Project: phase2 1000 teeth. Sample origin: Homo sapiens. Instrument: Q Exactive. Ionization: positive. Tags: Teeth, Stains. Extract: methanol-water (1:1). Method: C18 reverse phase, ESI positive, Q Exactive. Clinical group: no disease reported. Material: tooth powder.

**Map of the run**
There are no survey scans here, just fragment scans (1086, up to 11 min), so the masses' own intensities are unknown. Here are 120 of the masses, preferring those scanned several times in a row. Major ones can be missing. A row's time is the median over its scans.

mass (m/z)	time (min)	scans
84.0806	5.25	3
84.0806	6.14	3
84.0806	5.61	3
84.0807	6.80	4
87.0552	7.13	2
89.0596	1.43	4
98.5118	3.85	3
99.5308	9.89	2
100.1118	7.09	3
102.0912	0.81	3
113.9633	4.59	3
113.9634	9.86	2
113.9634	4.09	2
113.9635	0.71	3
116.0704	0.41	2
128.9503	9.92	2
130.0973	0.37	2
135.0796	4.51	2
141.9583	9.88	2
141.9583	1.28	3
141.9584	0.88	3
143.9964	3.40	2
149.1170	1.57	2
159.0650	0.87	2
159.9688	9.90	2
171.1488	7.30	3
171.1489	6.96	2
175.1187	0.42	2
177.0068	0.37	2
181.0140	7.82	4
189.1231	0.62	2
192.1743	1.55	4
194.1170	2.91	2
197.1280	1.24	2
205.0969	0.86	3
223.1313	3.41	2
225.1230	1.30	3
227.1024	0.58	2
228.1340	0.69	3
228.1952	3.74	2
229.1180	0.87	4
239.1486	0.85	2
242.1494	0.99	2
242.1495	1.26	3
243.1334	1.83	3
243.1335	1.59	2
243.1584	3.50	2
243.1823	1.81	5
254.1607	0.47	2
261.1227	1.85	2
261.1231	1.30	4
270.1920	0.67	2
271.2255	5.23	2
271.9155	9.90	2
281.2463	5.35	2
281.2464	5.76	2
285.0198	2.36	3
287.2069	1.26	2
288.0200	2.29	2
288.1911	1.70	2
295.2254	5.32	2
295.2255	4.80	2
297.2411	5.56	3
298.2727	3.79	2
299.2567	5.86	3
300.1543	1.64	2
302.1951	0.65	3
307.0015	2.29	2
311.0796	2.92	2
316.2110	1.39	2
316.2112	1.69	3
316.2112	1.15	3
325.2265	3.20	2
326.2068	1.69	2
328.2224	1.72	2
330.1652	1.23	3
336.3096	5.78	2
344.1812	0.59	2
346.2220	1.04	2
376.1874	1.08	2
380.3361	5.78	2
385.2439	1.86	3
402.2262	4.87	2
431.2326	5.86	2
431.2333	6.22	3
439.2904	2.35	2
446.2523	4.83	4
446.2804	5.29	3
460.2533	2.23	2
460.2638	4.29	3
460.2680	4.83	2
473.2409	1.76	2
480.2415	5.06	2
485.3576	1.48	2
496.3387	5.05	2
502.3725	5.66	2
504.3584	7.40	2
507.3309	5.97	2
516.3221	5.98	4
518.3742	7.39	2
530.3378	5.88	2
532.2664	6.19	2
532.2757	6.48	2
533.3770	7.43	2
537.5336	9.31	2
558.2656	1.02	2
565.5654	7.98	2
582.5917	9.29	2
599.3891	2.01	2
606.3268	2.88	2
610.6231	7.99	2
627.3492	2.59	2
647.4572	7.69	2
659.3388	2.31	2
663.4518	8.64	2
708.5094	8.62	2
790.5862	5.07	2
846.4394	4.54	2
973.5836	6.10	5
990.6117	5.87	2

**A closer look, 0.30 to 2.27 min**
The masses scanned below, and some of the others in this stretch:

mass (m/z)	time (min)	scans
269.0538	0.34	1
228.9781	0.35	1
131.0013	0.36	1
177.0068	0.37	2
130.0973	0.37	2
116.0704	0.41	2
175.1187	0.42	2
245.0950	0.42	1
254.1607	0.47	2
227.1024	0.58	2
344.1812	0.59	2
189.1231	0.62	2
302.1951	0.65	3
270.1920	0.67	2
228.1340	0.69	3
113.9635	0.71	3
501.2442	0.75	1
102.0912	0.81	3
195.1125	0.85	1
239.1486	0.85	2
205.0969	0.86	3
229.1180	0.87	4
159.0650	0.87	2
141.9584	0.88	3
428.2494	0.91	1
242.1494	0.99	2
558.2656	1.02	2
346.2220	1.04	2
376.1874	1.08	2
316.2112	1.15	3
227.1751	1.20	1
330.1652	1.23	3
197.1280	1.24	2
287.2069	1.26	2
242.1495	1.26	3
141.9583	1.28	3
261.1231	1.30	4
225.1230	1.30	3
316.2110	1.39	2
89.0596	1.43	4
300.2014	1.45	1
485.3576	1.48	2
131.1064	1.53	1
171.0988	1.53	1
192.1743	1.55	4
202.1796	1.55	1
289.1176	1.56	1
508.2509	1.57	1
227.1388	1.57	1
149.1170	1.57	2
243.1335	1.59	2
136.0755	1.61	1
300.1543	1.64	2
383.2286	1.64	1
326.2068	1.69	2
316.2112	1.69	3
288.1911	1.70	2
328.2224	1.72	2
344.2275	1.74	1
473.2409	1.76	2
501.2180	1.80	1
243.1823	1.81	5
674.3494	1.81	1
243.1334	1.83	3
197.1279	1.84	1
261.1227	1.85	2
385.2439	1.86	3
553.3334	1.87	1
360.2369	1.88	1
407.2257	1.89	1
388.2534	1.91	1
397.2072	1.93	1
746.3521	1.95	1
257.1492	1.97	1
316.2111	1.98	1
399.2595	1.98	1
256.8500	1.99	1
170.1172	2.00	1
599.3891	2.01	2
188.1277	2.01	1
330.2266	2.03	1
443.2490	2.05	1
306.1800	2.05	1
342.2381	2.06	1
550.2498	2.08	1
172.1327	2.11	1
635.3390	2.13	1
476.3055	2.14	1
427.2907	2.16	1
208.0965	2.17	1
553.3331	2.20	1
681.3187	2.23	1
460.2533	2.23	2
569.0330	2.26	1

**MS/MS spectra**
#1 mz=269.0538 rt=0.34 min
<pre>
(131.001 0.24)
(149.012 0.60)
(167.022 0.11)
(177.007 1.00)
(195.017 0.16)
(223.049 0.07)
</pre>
Reads as metal adduct ion. Confidence 0.77.

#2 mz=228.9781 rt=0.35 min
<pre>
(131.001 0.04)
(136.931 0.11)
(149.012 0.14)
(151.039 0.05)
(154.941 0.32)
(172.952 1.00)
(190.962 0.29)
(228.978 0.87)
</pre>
Reads as inorganic or metal-containing ion. Confidence 0.80.

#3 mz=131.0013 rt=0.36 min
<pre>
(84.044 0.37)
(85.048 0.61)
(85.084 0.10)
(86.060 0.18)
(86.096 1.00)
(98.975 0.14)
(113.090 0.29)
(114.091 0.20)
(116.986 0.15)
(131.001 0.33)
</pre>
Precursor loses CH4O to 98.975.

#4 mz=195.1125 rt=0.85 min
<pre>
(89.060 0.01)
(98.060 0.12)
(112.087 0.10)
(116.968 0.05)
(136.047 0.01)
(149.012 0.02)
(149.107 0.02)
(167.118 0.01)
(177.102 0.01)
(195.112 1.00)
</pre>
Best ion formula, uncertain: C10H15N2O2+.

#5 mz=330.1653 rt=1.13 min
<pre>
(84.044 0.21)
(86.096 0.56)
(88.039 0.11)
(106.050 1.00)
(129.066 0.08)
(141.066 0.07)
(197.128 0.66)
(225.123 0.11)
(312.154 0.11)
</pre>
Ion formula C14H24N3O6+; adduct and structure open. Confidence 1.00. Likely class: Carboxylic acids and derivatives.
Chance of each structure: 0.12 Glu-Leu-Ser, CC(C)CC(NC(=O)C(N)CCC(=O)O)C(=O)NC(CO)C(=O)O as [M+H-H2O]+ | 0.07 CC(C)CC(NC(=O)C1CCC(=O)N1)C(=O)NC(CO)C(=O)O as [M+H]+ (in silico) | 0.04 Glu-Ile-Ser, CCC(C)C(NC(=O)C(N)CCC(=O)O)C(=O)NC(CO)C(=O)O as [M+H-H2O]+ | 0.77 something else
Annotated peaks: 84.044 C4H6NO+ | 86.096 C5H12N+ | 88.039 C3H6NO2+ | 106.050 C3H8NO3+ | 129.066 C5H9N2O2+ | 141.066 C6H9N2O2+ | 197.128 C10H17N2O2+ | 225.123 C11H17N2O3+ | 312.154 C14H22N3O5+ loss of H2O

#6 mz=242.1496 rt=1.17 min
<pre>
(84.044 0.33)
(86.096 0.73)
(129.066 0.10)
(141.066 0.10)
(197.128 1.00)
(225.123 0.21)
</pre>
Tentatively CC(C)CC1NC(=O)C(CCC(N)=O)NC1=O or a related isomer (C11H19N3O3, [M+H]+). Confidence 0.63. Likely class: Carboxylic acids and derivatives.
Annotated peaks: 84.044 C4H6NO+ | 86.096 C5H12N+ | 129.066 C5H9N2O2+ | 141.066 C6H9N2O2+ | 197.128 C10H17N2O2+ loss of CH3NO | 225.123 C11H17N2O3+ loss of NH3

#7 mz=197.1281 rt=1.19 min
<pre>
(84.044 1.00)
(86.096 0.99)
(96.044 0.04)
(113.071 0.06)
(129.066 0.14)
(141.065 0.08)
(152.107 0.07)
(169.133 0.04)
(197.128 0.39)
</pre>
Level 3: related to the [M+H]+ ion of a known compound, C=CC=CC(=O)NCCCCCN, with +O -H2 (+13.9793 Da). So [M+H]+ of C10H16N2O2. Likely change: CH2 oxidized to a carbonyl. The formula is firmer than the structure.
Annotated peaks: 84.044 C4H6NO+ | 86.096 C5H12N+ | 96.044 C5H6NO+ | 113.071 C5H9N2O+ loss of C5H8O | 141.065 C6H9N2O2+ loss of C4H8 | 152.107 C9H14NO+ loss of CH3NO | 169.133 C9H17N2O+ loss of CO | 197.128 C10H17N2O2+ (precursor)

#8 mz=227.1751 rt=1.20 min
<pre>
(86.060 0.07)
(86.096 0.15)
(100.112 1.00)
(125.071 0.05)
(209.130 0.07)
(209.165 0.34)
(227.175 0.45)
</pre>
Ion formula C12H23N2O2+; adduct and structure open. Confidence 0.99.
Annotated peaks: 86.060 C4H8NO+ | 86.096 C5H12N+ | 100.112 C6H14N+ | 125.071 C6H9N2O+ | 209.165 C12H21N2O+ loss of H2O | 227.175 C12H23N2O2+ (precursor)

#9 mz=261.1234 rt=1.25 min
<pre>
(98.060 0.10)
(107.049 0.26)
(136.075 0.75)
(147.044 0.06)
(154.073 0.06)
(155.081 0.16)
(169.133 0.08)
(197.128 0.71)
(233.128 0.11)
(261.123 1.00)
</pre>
[M+H]+ of C14H16N2O3: cyclo(tyrosyl-prolyl), O=C1NC(Cc2ccc(O)cc2)C(=O)N2CCCC12, or an isomer much like it. Confidence 0.91. Likely class: Carboxylic acids and derivatives.
Annotated peaks: 98.060 C5H8NO+ | 107.049 C7H7O+ | 136.075 C8H10NO+ | 147.044 C9H7O2+ | 155.081 C7H11N2O2+ | 233.128 C13H17N2O2+ loss of CO | 261.123 C14H17N2O3+ (precursor)

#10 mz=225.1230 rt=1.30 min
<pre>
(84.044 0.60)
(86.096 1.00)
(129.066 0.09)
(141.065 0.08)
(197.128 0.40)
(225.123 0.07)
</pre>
Comes out with scan 6, and together they fit one molecule, C11H19N3O3, as [M+H]+ there and [M+H-NH3]+ here. The ion is then C11H17N2O3+.
Chance of each structure: 0.14 Pyroglutamylleucine, CC(C)CC(NC(=O)C1CCC(=O)N1)C(=O)O as [M+H-H2O]+ | 0.13 CC(C)CC1NC(=O)C(CCC(=O)O)NC1=O as [M+H-H2O]+ | 0.03 CC(C)CC1NC(=O)C2CC(=O)CN2C1=O as [M+H]+ (in silico) | 0.70 something else
Annotated peaks: 84.044 C4H6NO+ | 86.096 C5H12N+ | 129.066 C5H9N2O2+ loss of C6H8O | 141.065 C6H9N2O2+ loss of C5H8O | 197.128 C10H17N2O2+ loss of CO | 225.123 C11H17N2O3+ (precursor)

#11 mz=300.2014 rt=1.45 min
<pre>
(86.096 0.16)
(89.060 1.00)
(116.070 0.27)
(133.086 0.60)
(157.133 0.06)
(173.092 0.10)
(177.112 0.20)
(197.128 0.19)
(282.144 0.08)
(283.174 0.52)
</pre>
Ion formula C12H30NO7+; adduct and structure open. Confidence 1.00.
Annotated peaks: 89.060 C4H9O2+ | 133.086 C6H13O3+ | 283.174 C12H27O7+ loss of NH3

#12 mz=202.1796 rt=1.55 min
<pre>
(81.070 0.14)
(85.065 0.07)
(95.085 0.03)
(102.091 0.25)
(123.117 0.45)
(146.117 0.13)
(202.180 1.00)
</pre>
Formula C11H23NO2, ion [M+H]+. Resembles 4-Hydroxy-1-(2-hydroxyethyl)-2,2,6,6-tetramethylpiperidine (CC1(C)CC(O)CC(C)(C)N1CCO) but not peak for peak; possibly an isomer.
Annotated peaks: 81.070 C6H9+ | 85.065 C5H9O+ | 102.091 C5H12NO+ | 123.117 C9H15+ | 146.117 C7H16NO2+ loss of C4H8 | 202.180 C11H24NO2+ (precursor)

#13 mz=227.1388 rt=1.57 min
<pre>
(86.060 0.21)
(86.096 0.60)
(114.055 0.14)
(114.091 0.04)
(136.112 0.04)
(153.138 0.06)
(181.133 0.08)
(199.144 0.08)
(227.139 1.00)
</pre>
C11H19N2O3+; most likely C11H18N2O3 as [M+H]+. No structure assigned. Confidence 0.97. Likely class: Carboxylic acids and derivatives.
Chance of each structure for C11H18N2O3 [M+H]+: 0.27 CC(C)CC1NC(=O)C2C(O)CCN2C1=O | 0.12 cyclo(L-Leu-L-4-Hyp), CC(C)CC1NC(=O)C2CC(O)CN2C1=O | 0.09 cyclo(2-Hydroxy-Pro-Leu), CC(C)CC1NC(=O)C2(O)CCCN2C1=O | 0.06 CCC(C)C1NC(=O)C2C(O)CCN2C1=O | 0.06 CC(C)CC1N=C(O)C2CCC(O)N2C1=O | 0.40 something else
Annotated peaks: 86.060 C4H8NO+ | 86.096 C5H12N+ | 114.055 C5H8NO2+ | 114.091 C6H12NO+ | 136.112 C9H14N+ loss of C2H5NO3 | 153.138 C9H17N2+ loss of C2H2O3 | 181.133 C10H17N2O+ loss of CH2O2 | 199.144 C10H19N2O2+ loss of CO | 227.139 C11H19N2O3+ (precursor)

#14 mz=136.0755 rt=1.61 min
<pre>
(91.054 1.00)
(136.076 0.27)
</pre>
Ion formula C8H10NO+; adduct and structure open. Confidence 1.00. Likely class: Benzene and substituted derivatives.
Annotated peaks: 91.054 C7H7+ loss of CH3NO | 136.076 C8H10NO+ (precursor)

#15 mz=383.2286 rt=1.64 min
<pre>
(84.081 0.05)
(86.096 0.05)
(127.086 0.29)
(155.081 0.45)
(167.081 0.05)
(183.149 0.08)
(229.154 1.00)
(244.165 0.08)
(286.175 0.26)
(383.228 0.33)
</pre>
C18H31N4O5+; most likely C18H30N4O5 as [M+H]+. No structure assigned. Confidence 0.99. Likely class: Polypeptides.
Chance of each structure for C18H30N4O5 [M+H]+: 0.09 CCC(C)C(NC(=O)C1CCCN1C(=O)CNC(=O)C1CCCN1)C(=O)O (in silico) | 0.05 CC(C)CC(NC(=O)C1CCCN1C(=O)CNC(=O)C1CCCN1)C(=O)O (in silico) | 0.86 something else
Annotated peaks: 84.081 C5H10N+ | 86.096 C5H12N+ | 127.086 C6H11N2O+ | 155.081 C7H11N2O2+ | 167.081 C8H11N2O2+ | 183.149 C10H19N2O+ | 229.154 C11H21N2O3+ | 244.165 C11H22N3O3+ | 286.175 C13H24N3O4+ loss of C5H7NO | 383.228 C18H31N4O5+ (precursor)

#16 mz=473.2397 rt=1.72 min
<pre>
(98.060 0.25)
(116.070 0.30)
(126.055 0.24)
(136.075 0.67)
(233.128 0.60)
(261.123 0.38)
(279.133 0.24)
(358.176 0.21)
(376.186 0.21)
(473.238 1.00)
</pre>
C24H33N4O6+; most likely C24H32N4O6 as [M+H]+. No structure assigned. Confidence 0.99. Likely class: Polypeptides.
Chance of each structure for C24H32N4O6 [M+H]+: 0.23 O=C(O)C1CCCN1C(=O)C(Cc1ccc(O)cc1)NC(=O)C1CCCN1C(=O)C1CCCN1 (in silico) | 0.77 something else
Annotated peaks: 98.060 C5H8NO+ | 116.070 C5H10NO2+ | 126.055 C6H8NO2+ | 136.075 C8H10NO+ | 233.128 C13H17N2O2+ | 261.123 C14H17N2O3+ | 279.133 C14H19N2O4+ | 358.176 C19H24N3O4+ | 376.186 C19H26N3O5+ loss of C5H7NO | 473.238 C24H33N4O6+ (precursor)

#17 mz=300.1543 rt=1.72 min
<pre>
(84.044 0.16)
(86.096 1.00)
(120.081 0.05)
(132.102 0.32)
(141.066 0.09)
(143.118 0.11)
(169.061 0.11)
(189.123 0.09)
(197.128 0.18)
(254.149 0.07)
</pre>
Ion formula C13H22N3O5+; adduct and structure open. Confidence 1.00.
Annotated peaks: 84.044 C4H6NO+ | 86.096 C5H12N+ | 120.081 C8H10N+ | 132.102 C6H14NO2+ | 141.066 C6H9N2O2+ | 143.118 C7H15N2O+ | 169.061 C7H9N2O3+ | 189.123 C8H17N2O3+ | 197.128 C10H17N2O2+ | 254.149 C12H20N3O3+ loss of CH2O2

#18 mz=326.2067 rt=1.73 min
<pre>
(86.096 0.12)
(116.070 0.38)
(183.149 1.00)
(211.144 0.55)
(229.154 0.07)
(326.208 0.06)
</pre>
C16H28N3O4+; most likely C16H27N3O4 as [M+H]+. No structure assigned. Confidence 1.00.
Chance of each structure for C16H27N3O4 [M+H]+: 0.47 Pro-Ile-Pro, CCC(C)C(NC(=O)C1CCCN1)C(=O)N1CCCC1C(=O)O | 0.14 Pro-Leu-Pro, CC(C)CC(NC(=O)C1CCCN1)C(=O)N1CCCC1C(=O)O | 0.39 something else
Annotated peaks: 86.096 C5H12N+ | 116.070 C5H10NO2+ | 183.149 C10H19N2O+ | 211.144 C11H19N2O2+ | 229.154 C11H21N2O3+ loss of C5H7NO | 326.208 C16H28N3O4+ (precursor)

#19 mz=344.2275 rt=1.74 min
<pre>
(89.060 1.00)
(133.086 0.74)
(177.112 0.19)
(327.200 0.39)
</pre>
heptaethylene glycol, OCCOCCOCCOCCOCCOCCOCCO; C14H30O8, [M+NH4]+. No standard was run. Confidence 0.96. Likely class: Organooxygen compounds.
Chance of each structure for C14H30O8 [M+NH4]+: 0.96 heptaethylene glycol, OCCOCCOCCOCCOCCOCCOCCO | 0.04 something else
Annotated peaks: 89.060 C4H9O2+ | 133.086 C6H13O3+ | 177.112 C8H17O4+ | 327.200 C14H31O8+ loss of NH3

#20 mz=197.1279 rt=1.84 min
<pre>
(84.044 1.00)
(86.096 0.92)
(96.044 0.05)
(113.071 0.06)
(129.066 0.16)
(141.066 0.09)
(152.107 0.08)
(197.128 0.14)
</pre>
Ion formula C10H17N2O2+; adduct and structure open. Confidence 0.93. Likely class: Carboxylic acids and derivatives.
Chance of each structure: 0.06 N-(2-hydroxy-3-methylbutyl)-5-oxopyrrolidine-2-carboxamide, CC(C)C(O)CNC(=O)C1CCC(=O)N1 as [M+H-H2O]+ | 0.06 Fasoracetam, O=C1CCC(C(=O)N2CCCCC2)N1 as [M+H]+ | 0.03 N-(3-hydroxypentyl)-5-oxopyrrolidine-2-carboxamide, CCC(O)CCNC(=O)C1CCC(=O)N1 as [M+H-H2O]+ | 0.85 something else
Annotated peaks: 84.044 C4H6NO+ | 86.096 C5H12N+ | 96.044 C5H6NO+ | 113.071 C5H9N2O+ loss of C5H8O | 129.066 C5H9N2O2+ loss of C5H8 | 141.066 C6H9N2O2+ loss of C4H8 | 152.107 C9H14NO+ loss of CH3NO | 197.128 C10H17N2O2+ (precursor)

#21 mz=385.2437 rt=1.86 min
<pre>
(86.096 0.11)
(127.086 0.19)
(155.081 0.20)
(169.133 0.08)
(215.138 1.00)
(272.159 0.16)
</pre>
C18H33N4O5+; most likely C18H32N4O5 as [M+H]+. No structure assigned. Confidence 1.00. Likely class: Polypeptides.
Chance of each structure for C18H32N4O5 [M+H]+: 0.11 CCC(C)C(N)C(=O)NCC(=O)N1CCCC1C(=O)NC(C(=O)O)C(C)C (in silico) | 0.11 CC(C)CC(N)C(=O)NCC(=O)N1CCCC1C(=O)NC(C(=O)O)C(C)C (in silico) | 0.78 something else
Annotated peaks: 86.096 C5H12N+ | 127.086 C6H11N2O+ | 155.081 C7H11N2O2+ | 169.133 C9H17N2O+ | 215.138 C10H19N2O3+ | 272.159 C12H22N3O4+

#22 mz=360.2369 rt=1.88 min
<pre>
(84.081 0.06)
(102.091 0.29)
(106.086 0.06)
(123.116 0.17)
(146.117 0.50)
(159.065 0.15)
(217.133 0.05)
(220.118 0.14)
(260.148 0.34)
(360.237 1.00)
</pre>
C18H34NO6+; most likely C18H33NO6 as [M+H]+. No structure assigned. Confidence 0.99. Likely class: Fatty Acyls.
Chance of each structure for C18H33NO6 [M+H]+: 0.13 COC(=O)CCC(=O)OCCOCCN1C(C)(C)CC(O)CC1(C)C (in silico) | 0.07 COC(=O)CCC(=O)OC1CC(C)(C)N(OCC(C)(C)O)C(C)(C)C1 | 0.80 something else
Annotated peaks: 84.081 C5H10N+ | 102.091 C5H12NO+ | 106.086 C4H12NO2+ | 123.116 C9H15+ | 146.117 C7H16NO2+ | 159.065 C7H11O4+ | 220.118 C9H18NO5+ | 260.148 C12H22NO5+ | 360.237 C18H34NO6+ (precursor)

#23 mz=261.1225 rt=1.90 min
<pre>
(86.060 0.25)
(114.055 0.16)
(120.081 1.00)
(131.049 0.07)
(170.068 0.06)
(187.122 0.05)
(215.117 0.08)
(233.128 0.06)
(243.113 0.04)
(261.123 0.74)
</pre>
Ion formula C14H17N2O3+; adduct and structure open. Confidence 1.00. Likely class: Carboxylic acids and derivatives.
Annotated peaks: 86.060 C4H8NO+ | 114.055 C5H8NO2+ | 120.081 C8H10N+ | 131.049 C9H7O+ | 187.122 C12H15N2+ loss of C2H2O3 | 215.117 C13H15N2O+ loss of CH2O2 | 233.128 C13H17N2O2+ loss of CO | 243.113 C14H15N2O2+ loss of H2O | 261.123 C14H17N2O3+ (precursor)

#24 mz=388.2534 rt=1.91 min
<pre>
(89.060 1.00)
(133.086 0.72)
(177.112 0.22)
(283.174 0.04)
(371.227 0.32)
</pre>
Octaethylene glycol, OCCOCCOCCOCCOCCOCCOCCOCCO; C16H34O9, [M+NH4]+. No standard was run. Confidence 0.91. Likely class: Organooxygen compounds.
Chance of each structure for C16H34O9 [M+NH4]+: 0.91 Octaethylene glycol, OCCOCCOCCOCCOCCOCCOCCOCCO | 0.09 something else
Annotated peaks: 89.060 C4H9O2+ | 133.086 C6H13O3+ | 177.112 C8H17O4+ | 283.174 C12H27O7+ | 371.227 C16H35O9+ loss of NH3

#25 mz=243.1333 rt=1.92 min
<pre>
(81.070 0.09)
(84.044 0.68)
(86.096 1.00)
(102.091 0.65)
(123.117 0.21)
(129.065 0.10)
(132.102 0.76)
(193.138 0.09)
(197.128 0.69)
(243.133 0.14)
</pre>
Level 3: related to the [M+H]+ ion of Pyroglutamylvaline, CC(C)C(NC(=O)C1CCC(=O)N1)C(=O)O, with +CH2 (+14.0157 Da). That gives C11H18N2O4 ([M+H]+). The scaffold is a hypothesis.
Annotated peaks: 84.044 C4H6NO+ | 86.096 C5H12N+ | 129.065 C5H9N2O2+ | 132.102 C6H14NO2+ | 197.128 C10H17N2O2+ loss of CH2O2 | 243.133 C11H19N2O4+ (precursor)

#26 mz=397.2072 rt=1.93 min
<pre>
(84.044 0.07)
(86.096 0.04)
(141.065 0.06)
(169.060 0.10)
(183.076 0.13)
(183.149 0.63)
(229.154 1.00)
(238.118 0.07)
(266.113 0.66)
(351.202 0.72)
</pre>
C18H29N4O6+; most likely C18H28N4O6 as [M+H]+. No structure assigned. Confidence 0.96. Likely class: Polypeptides.
Chance of each structure for C18H28N4O6 [M+H]+: 0.18 CCC(C)C(NC(=O)C1CCCN1C(=O)CNC(=O)C1CCC(=O)N1)C(=O)O (in silico) | 0.05 CC(C)CC(NC(=O)C1CCCN1C(=O)CNC(=O)C1CCC(=O)N1)C(=O)O (in silico) | 0.77 something else
Annotated peaks: 84.044 C4H6NO+ | 86.096 C5H12N+ | 141.065 C6H9N2O2+ | 169.060 C7H9N2O3+ | 183.076 C8H11N2O3+ | 183.149 C10H19N2O+ | 229.154 C11H21N2O3+ | 238.118 C11H16N3O3+ | 266.113 C12H16N3O4+ | 351.202 C17H27N4O4+ loss of CH2O2

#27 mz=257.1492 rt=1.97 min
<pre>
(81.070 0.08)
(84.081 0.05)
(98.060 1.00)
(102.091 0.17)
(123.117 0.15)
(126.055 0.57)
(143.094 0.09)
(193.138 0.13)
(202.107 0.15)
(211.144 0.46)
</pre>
C12H21N2O4+; most likely C12H20N2O4 as [M+H]+. No structure assigned. Confidence 0.94. Likely class: Carboxylic acids and derivatives.
Chance of each structure for C12H20N2O4 [M+H]+: 0.12 CCC(C)C(NC(=O)C1CCCN1C=O)C(=O)O (in silico) | 0.07 CCC(C)C(NC(=O)CN1CCCC1=O)C(=O)O | 0.03 CC(C)CC(NC(=O)C1CCCN1C=O)C(=O)O (in silico) | 0.78 something else
Annotated peaks: 81.070 C6H9+ | 84.081 C5H10N+ | 98.060 C5H8NO+ | 102.091 C5H12NO+ | 123.117 C9H15+ | 126.055 C6H8NO2+ | 202.107 C9H16NO4+ loss of C3H5N | 211.144 C11H19N2O2+ loss of CH2O2

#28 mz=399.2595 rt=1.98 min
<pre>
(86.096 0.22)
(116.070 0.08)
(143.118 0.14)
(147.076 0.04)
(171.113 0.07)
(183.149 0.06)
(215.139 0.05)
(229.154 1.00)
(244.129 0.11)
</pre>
C19H35N4O5+; most likely C19H34N4O5 as [M+H]+. No structure assigned. Confidence 0.96. Likely class: Polypeptides.
Annotated peaks: 86.096 C5H12N+ | 116.070 C5H10NO2+ | 143.118 C7H15N2O+ | 147.076 C5H11N2O3+ | 171.113 C8H15N2O2+ | 183.149 C10H19N2O+ | 215.139 C10H19N2O3+ | 229.154 C11H21N2O3+ | 244.129 C10H18N3O4+

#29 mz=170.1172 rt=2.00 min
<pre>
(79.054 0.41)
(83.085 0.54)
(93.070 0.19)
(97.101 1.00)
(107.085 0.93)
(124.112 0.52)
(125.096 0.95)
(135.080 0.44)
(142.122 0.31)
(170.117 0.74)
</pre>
Ion formula C9H16NO2+; adduct and structure open. Confidence 1.00.
Annotated peaks: 79.054 C6H7+ loss of C3H9NO2 | 83.085 C6H11+ loss of C3H5NO2 | 93.070 C7H9+ loss of C2H7NO2 | 97.101 C7H13+ loss of C2H3NO2 | 107.085 C8H11+ loss of CH5NO2 | 124.112 C8H14N+ loss of CH2O2 | 125.096 C8H13O+ loss of CH3NO | 135.080 C9H11O+ loss of H2O + NH3 | 142.122 C8H16NO+ loss of CO | 170.117 C9H16NO2+ (precursor)

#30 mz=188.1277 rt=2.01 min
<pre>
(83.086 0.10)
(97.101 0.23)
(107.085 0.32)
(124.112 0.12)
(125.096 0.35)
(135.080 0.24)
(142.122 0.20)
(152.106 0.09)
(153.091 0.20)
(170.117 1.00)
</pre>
[M+H]+ of C9H17NO3; best candidate, uncertain: 9-amino-9-oxononanoic acid, NC(=O)CCCCCCCC(=O)O. Confidence 0.53. Likely class: Fatty Acyls.
Chance of each structure for C9H17NO3 [M+H]+: 0.53 9-amino-9-oxononanoic acid, NC(=O)CCCCCCCC(=O)O | 0.07 8-amino-7-oxononanoic acid, CC(N)C(=O)CCCCCC(=O)O | 0.05 8-amino-2-methyl-8-oxooctanoic acid, CC(CCCCCC(N)=O)C(=O)O | 0.35 something else
Annotated peaks: 83.086 C6H11+ | 97.101 C7H13+ loss of C2H5NO3 | 107.085 C8H11+ | 124.112 C8H14N+ loss of CH2O2 + H2O | 125.096 C8H13O+ loss of CH5NO2 | 135.080 C9H11O+ loss of 2 H2O + NH3 | 142.122 C8H16NO+ loss of CH2O2 | 152.106 C9H14NO+ loss of 2 H2O | 153.091 C9H13O2+ loss of H2O + NH3 | 170.117 C9H16NO2+ loss of H2O

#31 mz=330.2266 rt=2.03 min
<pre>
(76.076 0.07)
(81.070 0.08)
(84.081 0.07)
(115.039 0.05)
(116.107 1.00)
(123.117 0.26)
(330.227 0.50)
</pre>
C17H32NO5+; most likely C17H31NO5 as [M+H]+. No structure assigned. Confidence 0.97. Likely class: Fatty Acyls.
Chance of each structure for C17H31NO5 [M+H]+: 0.09 COCCN1C(C)(C)CC(OC(=O)CCCC(=O)O)CC1(C)C (in silico) | 0.06 COCCN1C(C)(C)CC(OC(=O)CCC(=O)OC)CC1(C)C (in silico) | 0.85 something else
Annotated peaks: 76.076 C3H10NO+ | 81.070 C6H9+ | 84.081 C5H10N+ | 115.039 C5H7O3+ | 116.107 C6H14NO+ | 123.117 C9H15+ | 330.227 C17H32NO5+ (precursor)

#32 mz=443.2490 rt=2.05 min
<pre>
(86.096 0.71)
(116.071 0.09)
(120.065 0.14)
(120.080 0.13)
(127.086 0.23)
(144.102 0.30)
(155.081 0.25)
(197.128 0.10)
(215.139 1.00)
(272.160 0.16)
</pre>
Small ions: 120.080 C8H10N+, 120.065 C4H10NO3+, 116.071 C5H10NO2+, 86.096 C5H12N+. Formula candidates: C20H35N4O7+, score 0.43.

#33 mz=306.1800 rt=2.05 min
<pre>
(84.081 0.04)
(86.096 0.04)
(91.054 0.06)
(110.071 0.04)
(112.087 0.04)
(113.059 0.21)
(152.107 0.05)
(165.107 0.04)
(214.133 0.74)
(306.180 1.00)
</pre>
Best ion formula, uncertain: C16H24N3O3+. Confidence 0.54.
Annotated peaks: 84.081 C5H10N+ | 86.096 C5H12N+ | 91.054 C7H7+ | 110.071 C5H8N3+ | 112.087 C5H10N3+ | 113.059 C6H9O2+ | 152.107 C9H14NO+ | 214.133 C13H16N3+ loss of C3H8O3 | 306.180 C16H24N3O3+ (precursor)

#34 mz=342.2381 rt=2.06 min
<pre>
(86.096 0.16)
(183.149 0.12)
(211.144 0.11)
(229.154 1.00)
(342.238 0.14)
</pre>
Putatively diprotin A (C17H31N3O4, [M+H]+): CCC(C)C(N)C(=O)N1CCCC1C(=O)NC(C(=O)O)C(C)CC Isomers are not excluded. (Carboxylic acids and derivatives).
Annotated peaks: 86.096 C5H12N+ | 183.149 C10H19N2O+ | 211.144 C11H19N2O2+ | 229.154 C11H21N2O3+ | 342.238 C17H32N3O4+ (precursor)

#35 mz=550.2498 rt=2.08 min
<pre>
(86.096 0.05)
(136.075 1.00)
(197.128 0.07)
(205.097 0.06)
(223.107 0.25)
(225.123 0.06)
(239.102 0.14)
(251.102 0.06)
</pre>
C25H36N5O9+; most likely C25H35N5O9 as [M+H]+. No structure assigned. Confidence 0.99. Likely class: Polypeptides.
Chance of each structure for C25H35N5O9 [M+H]+: 0.12 CC(C)CC(NC(=O)C1CCC(=O)N1)C(=O)NC(CO)C(=O)NC(Cc1ccc(O)cc1)C(=O)NCC(=O)O (in silico) | 0.04 CCC(C)C(NC(=O)C1CCC(=O)N1)C(=O)NC(CO)C(=O)NC(Cc1ccc(O)cc1)C(=O)NCC(=O)O (in silico) | 0.84 something else
Annotated peaks: 86.096 C5H12N+ | 136.075 C8H10NO+ | 197.128 C10H17N2O2+ | 205.097 C11H13N2O2+ | 223.107 C11H15N2O3+ | 225.123 C11H17N2O3+ | 239.102 C11H15N2O4+ | 251.102 C12H15N2O4+

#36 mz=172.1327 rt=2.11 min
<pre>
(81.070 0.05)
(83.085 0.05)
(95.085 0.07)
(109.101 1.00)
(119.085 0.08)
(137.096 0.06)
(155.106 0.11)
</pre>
C9H18NO2+; most likely C9H14O2 as [M+NH4]+. No structure assigned. Confidence 0.83.
Annotated peaks: 81.070 C6H9+ loss of C3H9NO2 | 83.085 C6H11+ loss of C3H7NO2 | 95.085 C7H11+ loss of C2H7NO2 | 109.101 C8H13+ loss of CH5NO2 | 119.085 C9H11+ loss of 2 H2O + NH3 | 137.096 C9H13O+ loss of H2O + NH3 | 155.106 C9H15O2+ loss of NH3

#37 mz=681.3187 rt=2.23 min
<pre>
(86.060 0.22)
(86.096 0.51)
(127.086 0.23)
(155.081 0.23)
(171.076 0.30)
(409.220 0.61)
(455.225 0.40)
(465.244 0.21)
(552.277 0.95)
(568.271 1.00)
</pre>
C32H46N6NaO9+; most likely C32H46N6O9 as [M+Na]+. No structure assigned. This scan alone may not settle the call. Confidence 0.89.
Chance of each structure for C32H46N6O9 [M+Na]+: 0.28 CC(NC(=O)C(N)C(C)C)C(=O)N1CCCC1C(=O)NC(Cc1ccccc1)C(=O)N1CCCC1C(=O)NC(CCC(=O)O)C(=O)O | 0.72 something else
Annotated peaks: 86.060 C4H8NO+ | 86.096 C5H12N+ | 127.086 C6H11N2O+ | 155.081 C7H11N2O2+ | 171.076 C7H11N2O3+ | 552.277 C27H39N5NaO6+ | 568.271 C27H39N5NaO7+

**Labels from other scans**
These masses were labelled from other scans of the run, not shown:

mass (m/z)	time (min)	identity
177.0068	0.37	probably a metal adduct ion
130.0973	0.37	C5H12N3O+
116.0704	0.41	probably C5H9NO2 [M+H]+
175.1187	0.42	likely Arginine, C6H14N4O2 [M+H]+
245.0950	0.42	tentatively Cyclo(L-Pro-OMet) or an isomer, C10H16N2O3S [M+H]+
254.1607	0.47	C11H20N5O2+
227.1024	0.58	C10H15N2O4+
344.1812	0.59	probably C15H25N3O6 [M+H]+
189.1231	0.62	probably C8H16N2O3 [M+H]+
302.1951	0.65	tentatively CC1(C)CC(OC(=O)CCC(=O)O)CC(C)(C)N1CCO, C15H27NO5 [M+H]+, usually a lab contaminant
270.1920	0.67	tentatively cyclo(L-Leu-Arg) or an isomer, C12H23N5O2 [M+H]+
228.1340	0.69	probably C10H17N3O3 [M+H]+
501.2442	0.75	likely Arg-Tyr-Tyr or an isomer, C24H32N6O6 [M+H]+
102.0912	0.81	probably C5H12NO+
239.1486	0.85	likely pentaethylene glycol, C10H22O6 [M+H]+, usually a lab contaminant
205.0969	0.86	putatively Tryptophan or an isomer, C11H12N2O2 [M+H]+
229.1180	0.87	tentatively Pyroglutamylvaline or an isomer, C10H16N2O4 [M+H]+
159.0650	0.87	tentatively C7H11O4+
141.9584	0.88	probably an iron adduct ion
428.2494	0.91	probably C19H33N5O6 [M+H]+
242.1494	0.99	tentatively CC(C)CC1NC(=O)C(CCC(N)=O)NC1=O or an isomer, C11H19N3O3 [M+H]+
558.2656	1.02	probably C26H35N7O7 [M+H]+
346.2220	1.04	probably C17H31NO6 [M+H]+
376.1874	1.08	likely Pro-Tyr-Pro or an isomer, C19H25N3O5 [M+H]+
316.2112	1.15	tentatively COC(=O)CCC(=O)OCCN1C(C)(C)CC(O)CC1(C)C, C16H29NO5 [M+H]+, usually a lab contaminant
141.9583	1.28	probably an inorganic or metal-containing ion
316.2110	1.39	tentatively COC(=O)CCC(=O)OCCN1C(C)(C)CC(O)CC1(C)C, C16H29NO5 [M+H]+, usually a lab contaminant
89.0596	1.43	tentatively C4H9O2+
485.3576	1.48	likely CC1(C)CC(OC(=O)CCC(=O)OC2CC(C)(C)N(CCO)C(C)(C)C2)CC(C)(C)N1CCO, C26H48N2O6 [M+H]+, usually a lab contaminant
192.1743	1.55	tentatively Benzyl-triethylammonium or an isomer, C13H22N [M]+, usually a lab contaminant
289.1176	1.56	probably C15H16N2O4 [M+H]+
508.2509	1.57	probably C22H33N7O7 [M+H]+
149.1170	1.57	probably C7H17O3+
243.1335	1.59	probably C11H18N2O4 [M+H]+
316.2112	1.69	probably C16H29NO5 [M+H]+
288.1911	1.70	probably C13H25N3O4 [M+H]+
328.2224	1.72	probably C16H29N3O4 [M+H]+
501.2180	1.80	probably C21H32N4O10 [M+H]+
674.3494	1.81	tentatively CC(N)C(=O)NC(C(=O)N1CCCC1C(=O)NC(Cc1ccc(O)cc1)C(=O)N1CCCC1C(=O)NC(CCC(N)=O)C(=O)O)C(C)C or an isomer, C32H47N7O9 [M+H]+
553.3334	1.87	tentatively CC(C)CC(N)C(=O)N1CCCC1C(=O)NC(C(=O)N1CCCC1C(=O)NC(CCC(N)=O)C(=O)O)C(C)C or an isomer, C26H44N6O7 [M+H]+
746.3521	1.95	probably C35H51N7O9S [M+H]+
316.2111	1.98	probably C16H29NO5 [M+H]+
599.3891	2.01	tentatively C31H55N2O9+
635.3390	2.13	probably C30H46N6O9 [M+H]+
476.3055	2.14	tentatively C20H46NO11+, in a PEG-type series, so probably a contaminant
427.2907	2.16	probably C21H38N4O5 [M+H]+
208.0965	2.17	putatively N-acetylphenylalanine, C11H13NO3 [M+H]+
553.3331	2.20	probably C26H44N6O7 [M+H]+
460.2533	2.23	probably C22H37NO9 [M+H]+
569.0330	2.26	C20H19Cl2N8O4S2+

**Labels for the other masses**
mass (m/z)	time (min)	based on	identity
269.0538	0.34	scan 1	probably a metal adduct ion
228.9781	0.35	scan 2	probably an inorganic or metal-containing ion
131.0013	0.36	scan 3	unlabelled
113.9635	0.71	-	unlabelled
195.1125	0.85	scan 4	tentatively C10H15N2O2+
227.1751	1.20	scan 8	C12H23N2O2+
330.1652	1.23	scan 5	C14H24N3O6+
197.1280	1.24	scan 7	probably C10H16N2O2 [M+H]+
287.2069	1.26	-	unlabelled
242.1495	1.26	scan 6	tentatively CC(C)CC1NC(=O)C(CCC(N)=O)NC1=O or an isomer, C11H19N3O3 [M+H]+
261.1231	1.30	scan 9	cyclo(tyrosyl-prolyl) or an isomer, C14H16N2O3 [M+H]+
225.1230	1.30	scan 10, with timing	probably [M+H-NH3]+ of the molecule that gives 242.1495 (tentatively CC(C)CC1NC(=O)C(CCC(N)=O)NC1=O or an isomer)
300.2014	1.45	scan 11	C12H30NO7+, in a PEG-type series, so probably a contaminant
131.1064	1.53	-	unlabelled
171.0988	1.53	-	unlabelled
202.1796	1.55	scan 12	tentatively 4-Hydroxy-1-(2-hydroxyethyl)-2,2,6,6-tetramethylpiperidine or an isomer, C11H23NO2 [M+H]+, usually a lab contaminant
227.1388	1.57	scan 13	probably C11H18N2O3 [M+H]+
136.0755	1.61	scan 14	C8H10NO+
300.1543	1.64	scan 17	C13H22N3O5+
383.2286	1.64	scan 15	probably C18H30N4O5 [M+H]+
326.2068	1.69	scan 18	probably C16H27N3O4 [M+H]+
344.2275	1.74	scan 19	heptaethylene glycol, C14H30O8 [M+NH4]+, usually a lab contaminant
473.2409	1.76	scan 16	probably C24H32N4O6 [M+H]+
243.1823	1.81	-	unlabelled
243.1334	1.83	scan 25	probably C11H18N2O4 [M+H]+
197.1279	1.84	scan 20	C10H17N2O2+
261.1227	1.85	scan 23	C14H17N2O3+
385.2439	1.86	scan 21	probably C18H32N4O5 [M+H]+
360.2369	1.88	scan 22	probably C18H33NO6 [M+H]+
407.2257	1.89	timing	probably [M+Na]+ of the molecule that gives 385.2439 (C18H32N4O5)
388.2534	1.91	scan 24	Octaethylene glycol, C16H34O9 [M+NH4]+, usually a lab contaminant
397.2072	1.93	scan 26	probably C18H28N4O6 [M+H]+
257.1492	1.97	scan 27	probably C12H20N2O4 [M+H]+
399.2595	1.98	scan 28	probably C19H34N4O5 [M+H]+
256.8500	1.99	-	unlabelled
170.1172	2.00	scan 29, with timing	probably [M+H-H2O]+ of the molecule that gives 188.1277 (tentatively 9-amino-9-oxononanoic acid)
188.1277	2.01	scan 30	tentatively 9-amino-9-oxononanoic acid, C9H17NO3 [M+H]+
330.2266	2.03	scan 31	probably C17H31NO5 [M+H]+
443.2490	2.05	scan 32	unlabelled
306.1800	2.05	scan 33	tentatively C16H24N3O3+
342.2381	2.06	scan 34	putatively diprotin A or an isomer, C17H31N3O4 [M+H]+
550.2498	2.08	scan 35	probably C25H35N5O9 [M+H]+
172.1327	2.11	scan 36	probably C9H14O2 [M+NH4]+
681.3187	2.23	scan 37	probably C32H46N6O9 [M+Na]+

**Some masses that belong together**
- At 1.26 min, 2 masses probably come from one molecule, tentatively CC(C)CC1NC(=O)C(CCC(N)=O)NC1=O or an isomer (C11H19N3O3): 242.1495 [M+H]+ and 225.1230 [M+H-NH3]+.
- At 1.86 min, 2 masses probably come from one molecule, C18H32N4O5: 385.2439 [M+H]+ and 407.2257 [M+Na]+.
- At 2.01 min, 2 masses probably come from one molecule, tentatively 9-amino-9-oxononanoic acid (C9H17NO3): 188.1277 [M+H]+ and 170.1172 [M+H-H2O]+.